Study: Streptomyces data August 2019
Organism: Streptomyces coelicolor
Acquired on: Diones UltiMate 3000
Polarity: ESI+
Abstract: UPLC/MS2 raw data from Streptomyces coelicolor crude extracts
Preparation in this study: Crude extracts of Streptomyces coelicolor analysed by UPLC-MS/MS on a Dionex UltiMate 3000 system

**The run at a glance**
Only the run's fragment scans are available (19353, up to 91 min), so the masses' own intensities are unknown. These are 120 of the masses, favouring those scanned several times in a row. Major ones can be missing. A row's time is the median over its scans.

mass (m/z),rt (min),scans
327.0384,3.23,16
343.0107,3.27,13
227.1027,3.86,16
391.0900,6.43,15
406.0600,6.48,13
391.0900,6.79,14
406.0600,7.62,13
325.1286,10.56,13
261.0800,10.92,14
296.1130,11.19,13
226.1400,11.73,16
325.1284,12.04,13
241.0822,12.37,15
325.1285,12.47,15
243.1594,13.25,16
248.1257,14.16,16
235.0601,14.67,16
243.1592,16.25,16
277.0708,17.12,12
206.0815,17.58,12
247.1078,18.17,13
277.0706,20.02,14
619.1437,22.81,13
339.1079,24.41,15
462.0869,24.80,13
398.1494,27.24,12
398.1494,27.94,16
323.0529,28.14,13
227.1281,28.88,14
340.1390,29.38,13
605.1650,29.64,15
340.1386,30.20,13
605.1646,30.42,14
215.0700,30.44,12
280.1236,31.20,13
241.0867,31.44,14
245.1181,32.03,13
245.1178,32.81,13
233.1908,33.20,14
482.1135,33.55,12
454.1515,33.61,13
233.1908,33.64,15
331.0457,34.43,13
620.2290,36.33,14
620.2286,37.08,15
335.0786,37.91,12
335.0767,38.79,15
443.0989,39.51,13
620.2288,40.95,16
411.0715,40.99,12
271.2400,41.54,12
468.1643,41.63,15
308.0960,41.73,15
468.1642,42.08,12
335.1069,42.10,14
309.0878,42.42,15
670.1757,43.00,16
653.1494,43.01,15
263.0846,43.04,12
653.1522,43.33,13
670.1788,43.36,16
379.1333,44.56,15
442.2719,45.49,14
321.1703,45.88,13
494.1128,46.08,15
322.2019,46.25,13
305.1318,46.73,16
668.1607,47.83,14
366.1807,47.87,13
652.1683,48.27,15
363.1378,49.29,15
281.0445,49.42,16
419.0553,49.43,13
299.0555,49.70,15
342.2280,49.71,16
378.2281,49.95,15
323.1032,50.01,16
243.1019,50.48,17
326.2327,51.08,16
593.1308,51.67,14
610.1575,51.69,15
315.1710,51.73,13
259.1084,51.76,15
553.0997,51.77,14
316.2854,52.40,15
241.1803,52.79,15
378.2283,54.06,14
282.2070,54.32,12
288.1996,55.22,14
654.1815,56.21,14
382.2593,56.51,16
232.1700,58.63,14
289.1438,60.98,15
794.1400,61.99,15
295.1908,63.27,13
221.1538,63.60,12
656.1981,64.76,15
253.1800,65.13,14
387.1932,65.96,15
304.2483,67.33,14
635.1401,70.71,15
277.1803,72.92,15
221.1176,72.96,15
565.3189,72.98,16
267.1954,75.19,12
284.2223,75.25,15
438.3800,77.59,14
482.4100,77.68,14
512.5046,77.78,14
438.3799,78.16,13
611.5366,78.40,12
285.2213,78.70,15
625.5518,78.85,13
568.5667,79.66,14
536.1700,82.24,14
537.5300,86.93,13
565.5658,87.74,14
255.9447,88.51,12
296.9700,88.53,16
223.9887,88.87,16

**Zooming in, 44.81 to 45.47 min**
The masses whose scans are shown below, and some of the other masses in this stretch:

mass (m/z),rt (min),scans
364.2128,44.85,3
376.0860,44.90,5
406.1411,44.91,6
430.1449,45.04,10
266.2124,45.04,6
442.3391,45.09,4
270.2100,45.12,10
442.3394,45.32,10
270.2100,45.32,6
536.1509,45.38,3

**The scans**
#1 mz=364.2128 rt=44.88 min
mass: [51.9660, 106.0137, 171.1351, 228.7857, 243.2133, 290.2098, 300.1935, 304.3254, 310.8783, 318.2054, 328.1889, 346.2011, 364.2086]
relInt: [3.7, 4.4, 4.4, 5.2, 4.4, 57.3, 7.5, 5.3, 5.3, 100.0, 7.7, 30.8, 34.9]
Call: C20H30NO5+; most likely C20H29NO5 as [M+H]+. No structure assigned.
Structure candidates for C20H29NO5 [M+H]+, most likely first:
- CCCCCCCCCCCC1=C(O)C(=O)C2=C(NC(C(=O)O)C2)C1=O (in silico) 0.16
- not listed 0.84

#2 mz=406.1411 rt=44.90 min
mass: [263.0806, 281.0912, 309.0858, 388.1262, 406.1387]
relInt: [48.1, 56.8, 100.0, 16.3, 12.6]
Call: C22H20N3O5+; most likely C22H19N3O5 as [M+H]+. No structure assigned.
Structure candidates for C22H19N3O5 [M+H]+, most likely first:
- O=C(O)C1CCCN1C(=O)c1cc2c([nH]c3ccccc32)c(-c2ccc(CO)o2)n1 (in silico) 0.21
- not listed 0.79

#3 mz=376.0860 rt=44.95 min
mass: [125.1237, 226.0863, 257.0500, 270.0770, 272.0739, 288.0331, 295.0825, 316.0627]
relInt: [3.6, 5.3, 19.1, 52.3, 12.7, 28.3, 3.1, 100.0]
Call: Mass differences fit C2H4O2 to 316.0627. C18H18NO6S+; most likely C18H17NO6S as [M+H]+. No structure assigned.

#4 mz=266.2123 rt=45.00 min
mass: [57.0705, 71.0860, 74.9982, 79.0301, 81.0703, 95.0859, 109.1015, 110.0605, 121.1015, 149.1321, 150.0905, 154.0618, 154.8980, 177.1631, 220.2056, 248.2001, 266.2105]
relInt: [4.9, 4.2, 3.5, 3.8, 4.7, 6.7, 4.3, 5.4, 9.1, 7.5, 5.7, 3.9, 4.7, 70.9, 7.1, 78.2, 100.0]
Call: C16H28NO2+; most likely C16H27NO2 as [M+H]+. No structure assigned.

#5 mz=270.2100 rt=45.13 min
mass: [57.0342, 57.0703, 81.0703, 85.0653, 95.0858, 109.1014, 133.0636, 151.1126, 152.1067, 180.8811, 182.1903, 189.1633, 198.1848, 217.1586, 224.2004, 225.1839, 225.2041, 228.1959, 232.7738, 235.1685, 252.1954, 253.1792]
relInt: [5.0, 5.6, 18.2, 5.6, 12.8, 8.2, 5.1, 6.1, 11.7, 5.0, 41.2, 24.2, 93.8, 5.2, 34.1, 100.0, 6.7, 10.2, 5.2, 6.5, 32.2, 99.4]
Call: Fragments with one fitting formula: 57.0703 C4H9+.

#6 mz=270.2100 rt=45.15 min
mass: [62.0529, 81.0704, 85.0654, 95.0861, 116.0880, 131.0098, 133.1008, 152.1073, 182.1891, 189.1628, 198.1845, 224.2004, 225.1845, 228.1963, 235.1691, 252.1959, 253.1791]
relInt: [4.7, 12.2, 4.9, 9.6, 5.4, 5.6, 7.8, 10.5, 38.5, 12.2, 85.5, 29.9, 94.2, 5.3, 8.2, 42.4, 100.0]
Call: Not annotated.

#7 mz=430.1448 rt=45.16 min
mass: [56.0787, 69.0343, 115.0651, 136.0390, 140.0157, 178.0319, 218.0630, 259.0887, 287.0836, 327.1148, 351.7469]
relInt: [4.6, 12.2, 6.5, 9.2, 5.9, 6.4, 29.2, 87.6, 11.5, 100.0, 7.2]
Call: Fragments with one fitting formula: 69.0343 C4H5O+. Formula candidates: C21H24N3O5S+, score 0.14.

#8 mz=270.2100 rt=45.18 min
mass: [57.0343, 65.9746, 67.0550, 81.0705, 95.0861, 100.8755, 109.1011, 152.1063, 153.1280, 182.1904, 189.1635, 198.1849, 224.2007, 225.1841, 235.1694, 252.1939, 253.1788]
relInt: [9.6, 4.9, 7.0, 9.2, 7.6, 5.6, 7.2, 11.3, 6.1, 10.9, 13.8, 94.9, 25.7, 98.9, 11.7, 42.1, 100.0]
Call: Fragments with one fitting formula: 67.0550 C5H7+, 57.0343 C3H5O+.

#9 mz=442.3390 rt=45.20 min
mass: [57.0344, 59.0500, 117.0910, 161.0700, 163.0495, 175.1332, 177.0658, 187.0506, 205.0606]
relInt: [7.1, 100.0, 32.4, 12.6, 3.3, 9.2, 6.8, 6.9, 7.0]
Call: [M+NH4]+ of C21H44O8, probably PPG (7), CC(O)COC(C)COC(C)COC(C)COC(C)COC(C)COC(C)CO.
Structure candidates for C21H44O8 [M+NH4]+, most likely first:
- PPG (7), CC(O)COC(C)COC(C)COC(C)COC(C)COC(C)COC(C)CO 0.87
- not listed 0.13

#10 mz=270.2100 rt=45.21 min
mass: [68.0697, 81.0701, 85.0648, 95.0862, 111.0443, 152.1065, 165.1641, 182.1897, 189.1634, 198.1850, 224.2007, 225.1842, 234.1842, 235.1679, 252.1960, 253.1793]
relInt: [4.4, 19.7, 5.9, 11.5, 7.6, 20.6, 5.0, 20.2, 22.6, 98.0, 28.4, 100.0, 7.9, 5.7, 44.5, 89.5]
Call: Unassigned.

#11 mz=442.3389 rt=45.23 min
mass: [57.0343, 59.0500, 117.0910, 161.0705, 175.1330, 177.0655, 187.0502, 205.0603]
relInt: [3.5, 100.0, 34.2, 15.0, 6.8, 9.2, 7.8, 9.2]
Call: [M+NH4]+ of C21H44O8, probably PPG (7), CC(O)COC(C)COC(C)COC(C)COC(C)COC(C)COC(C)CO.
Structure candidates for C21H44O8 [M+NH4]+, most likely first:
- PPG (7), CC(O)COC(C)COC(C)COC(C)COC(C)COC(C)COC(C)CO 0.87
- not listed 0.13

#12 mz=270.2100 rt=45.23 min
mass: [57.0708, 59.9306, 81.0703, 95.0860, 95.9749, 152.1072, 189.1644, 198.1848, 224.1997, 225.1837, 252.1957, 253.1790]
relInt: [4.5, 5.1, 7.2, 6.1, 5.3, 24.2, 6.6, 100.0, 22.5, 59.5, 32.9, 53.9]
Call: Not annotated.

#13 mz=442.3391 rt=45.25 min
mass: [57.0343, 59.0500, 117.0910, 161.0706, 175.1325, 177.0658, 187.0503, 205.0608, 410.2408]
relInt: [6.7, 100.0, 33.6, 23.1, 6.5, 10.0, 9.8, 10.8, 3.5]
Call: [M+NH4]+ of C21H44O8, probably PPG (7), CC(O)COC(C)COC(C)COC(C)COC(C)COC(C)COC(C)CO.
Structure candidates for C21H44O8 [M+NH4]+, most likely first:
- PPG (7), CC(O)COC(C)COC(C)COC(C)COC(C)COC(C)COC(C)CO 0.86
- not listed 0.14

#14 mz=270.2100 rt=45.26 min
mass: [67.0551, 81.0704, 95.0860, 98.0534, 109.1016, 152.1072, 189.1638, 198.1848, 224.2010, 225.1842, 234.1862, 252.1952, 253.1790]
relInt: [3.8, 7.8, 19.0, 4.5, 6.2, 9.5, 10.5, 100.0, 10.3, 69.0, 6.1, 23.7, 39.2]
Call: Unassigned.

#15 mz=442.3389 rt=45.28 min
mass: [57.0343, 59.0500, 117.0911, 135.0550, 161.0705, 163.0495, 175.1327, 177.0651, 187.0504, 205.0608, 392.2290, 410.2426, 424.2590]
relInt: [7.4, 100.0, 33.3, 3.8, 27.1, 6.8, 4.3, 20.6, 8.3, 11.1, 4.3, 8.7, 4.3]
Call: [M+NH4]+ of C21H44O8, probably PPG (7), CC(O)COC(C)COC(C)COC(C)COC(C)COC(C)COC(C)CO.
Structure candidates for C21H44O8 [M+NH4]+, most likely first:
- PPG (7), CC(O)COC(C)COC(C)COC(C)COC(C)COC(C)COC(C)CO 0.87
- not listed 0.13

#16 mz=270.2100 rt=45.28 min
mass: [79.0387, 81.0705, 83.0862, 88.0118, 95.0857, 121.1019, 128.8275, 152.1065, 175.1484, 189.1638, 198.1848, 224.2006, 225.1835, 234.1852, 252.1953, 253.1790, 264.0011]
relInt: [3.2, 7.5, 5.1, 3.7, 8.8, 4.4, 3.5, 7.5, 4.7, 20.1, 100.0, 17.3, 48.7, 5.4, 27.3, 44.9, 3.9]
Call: No confident match or formula.

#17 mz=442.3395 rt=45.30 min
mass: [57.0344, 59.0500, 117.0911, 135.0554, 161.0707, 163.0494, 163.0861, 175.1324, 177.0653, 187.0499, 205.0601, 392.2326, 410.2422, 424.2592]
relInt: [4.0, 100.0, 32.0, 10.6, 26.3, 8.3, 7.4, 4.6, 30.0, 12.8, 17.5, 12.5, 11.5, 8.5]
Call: [M+NH4]+ of C21H44O8, probably PPG (7), CC(O)COC(C)COC(C)COC(C)COC(C)COC(C)COC(C)CO.
Structure candidates for C21H44O8 [M+NH4]+, most likely first:
- PPG (7), CC(O)COC(C)COC(C)COC(C)COC(C)COC(C)COC(C)CO 0.85
- not listed 0.15

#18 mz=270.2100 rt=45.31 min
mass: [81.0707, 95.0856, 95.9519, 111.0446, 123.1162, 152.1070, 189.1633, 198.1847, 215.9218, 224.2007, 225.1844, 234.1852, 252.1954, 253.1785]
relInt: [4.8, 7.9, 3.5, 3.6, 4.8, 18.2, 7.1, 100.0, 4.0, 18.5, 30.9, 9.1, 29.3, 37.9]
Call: No confident match or formula.

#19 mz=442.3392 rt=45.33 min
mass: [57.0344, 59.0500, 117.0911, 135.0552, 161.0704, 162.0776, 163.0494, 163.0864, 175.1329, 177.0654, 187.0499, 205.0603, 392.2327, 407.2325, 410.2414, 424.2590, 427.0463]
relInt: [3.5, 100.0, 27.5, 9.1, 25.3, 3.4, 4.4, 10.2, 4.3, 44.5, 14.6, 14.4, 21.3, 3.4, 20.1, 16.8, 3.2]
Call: Ion formula C21H48NO8+; adduct and structure open. This scan alone may not settle the call. Some main peaks are unassigned, so the spectrum may be mixed.

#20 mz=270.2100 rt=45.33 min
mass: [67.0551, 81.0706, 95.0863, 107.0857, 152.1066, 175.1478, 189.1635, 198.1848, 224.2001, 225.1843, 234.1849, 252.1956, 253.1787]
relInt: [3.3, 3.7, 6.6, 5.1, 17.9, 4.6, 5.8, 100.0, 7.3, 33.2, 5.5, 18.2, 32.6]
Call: No annotation.

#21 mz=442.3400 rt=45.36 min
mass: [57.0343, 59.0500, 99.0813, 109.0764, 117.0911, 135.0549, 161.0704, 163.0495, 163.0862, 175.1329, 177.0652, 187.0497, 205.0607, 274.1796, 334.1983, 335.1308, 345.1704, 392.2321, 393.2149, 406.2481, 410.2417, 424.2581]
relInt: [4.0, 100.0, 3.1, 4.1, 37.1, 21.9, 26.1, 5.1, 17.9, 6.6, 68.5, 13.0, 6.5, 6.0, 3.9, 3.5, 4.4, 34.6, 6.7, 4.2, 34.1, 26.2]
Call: Tentative composition C21H48NO8+. This scan alone may not settle the call. Some main peaks are unassigned, so the spectrum may be mixed.

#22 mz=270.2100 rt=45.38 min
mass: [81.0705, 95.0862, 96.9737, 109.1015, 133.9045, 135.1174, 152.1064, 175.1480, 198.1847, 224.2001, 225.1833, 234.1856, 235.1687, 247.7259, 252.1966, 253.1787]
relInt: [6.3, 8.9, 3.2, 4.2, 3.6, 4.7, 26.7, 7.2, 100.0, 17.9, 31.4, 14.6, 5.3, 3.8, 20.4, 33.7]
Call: No confident match or formula.

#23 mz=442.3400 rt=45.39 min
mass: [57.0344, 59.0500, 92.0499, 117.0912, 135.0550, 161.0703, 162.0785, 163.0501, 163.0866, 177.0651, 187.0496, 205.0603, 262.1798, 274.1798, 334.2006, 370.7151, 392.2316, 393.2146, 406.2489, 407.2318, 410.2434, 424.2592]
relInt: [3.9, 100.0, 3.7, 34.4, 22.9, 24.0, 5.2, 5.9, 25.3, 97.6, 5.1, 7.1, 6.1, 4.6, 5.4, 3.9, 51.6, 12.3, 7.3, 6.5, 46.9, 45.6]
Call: Tentative composition C21H48NO8+. This scan alone may not settle the call. Some main peaks are unassigned, so the spectrum may be mixed.

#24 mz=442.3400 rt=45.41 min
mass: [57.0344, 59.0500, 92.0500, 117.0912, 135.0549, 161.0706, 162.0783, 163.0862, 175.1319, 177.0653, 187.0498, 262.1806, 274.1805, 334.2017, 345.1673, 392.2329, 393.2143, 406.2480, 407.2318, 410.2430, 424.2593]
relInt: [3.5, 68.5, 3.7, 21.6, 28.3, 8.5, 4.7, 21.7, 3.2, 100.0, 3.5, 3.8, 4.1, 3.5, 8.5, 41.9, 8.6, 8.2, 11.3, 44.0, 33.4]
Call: Tentative composition C21H48NO8+. This scan alone may not settle the call. Some main peaks are unassigned, so the spectrum may be mixed.

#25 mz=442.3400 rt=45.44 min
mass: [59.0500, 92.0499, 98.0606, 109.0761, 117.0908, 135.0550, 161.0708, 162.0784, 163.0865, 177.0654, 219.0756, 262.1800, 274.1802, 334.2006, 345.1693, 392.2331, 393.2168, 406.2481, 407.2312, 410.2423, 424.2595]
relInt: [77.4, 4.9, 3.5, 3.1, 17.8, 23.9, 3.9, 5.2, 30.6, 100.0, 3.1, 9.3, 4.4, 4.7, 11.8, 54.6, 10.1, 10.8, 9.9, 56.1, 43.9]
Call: Tentative composition C21H48NO8+. This scan alone may not settle the call. Some main peaks are unassigned, so the spectrum may be mixed.

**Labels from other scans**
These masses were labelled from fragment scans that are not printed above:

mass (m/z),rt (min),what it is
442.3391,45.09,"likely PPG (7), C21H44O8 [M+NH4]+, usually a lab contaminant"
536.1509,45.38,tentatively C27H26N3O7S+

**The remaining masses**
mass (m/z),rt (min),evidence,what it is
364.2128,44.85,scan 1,probably C20H29NO5 [M+H]+
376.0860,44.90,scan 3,probably C18H17NO6S [M+H]+
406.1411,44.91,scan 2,probably C22H19N3O5 [M+H]+
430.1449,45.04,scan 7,no label
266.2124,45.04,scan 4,probably C16H27NO2 [M+H]+
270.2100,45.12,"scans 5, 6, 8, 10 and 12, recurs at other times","no label (perhaps background, or a peak's tail)"
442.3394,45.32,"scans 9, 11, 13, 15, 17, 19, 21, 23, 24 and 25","likely PPG (7), C21H44O8 [M+NH4]+, usually a lab contaminant"
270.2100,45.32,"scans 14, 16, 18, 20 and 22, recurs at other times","no label (perhaps background, or a peak's tail)"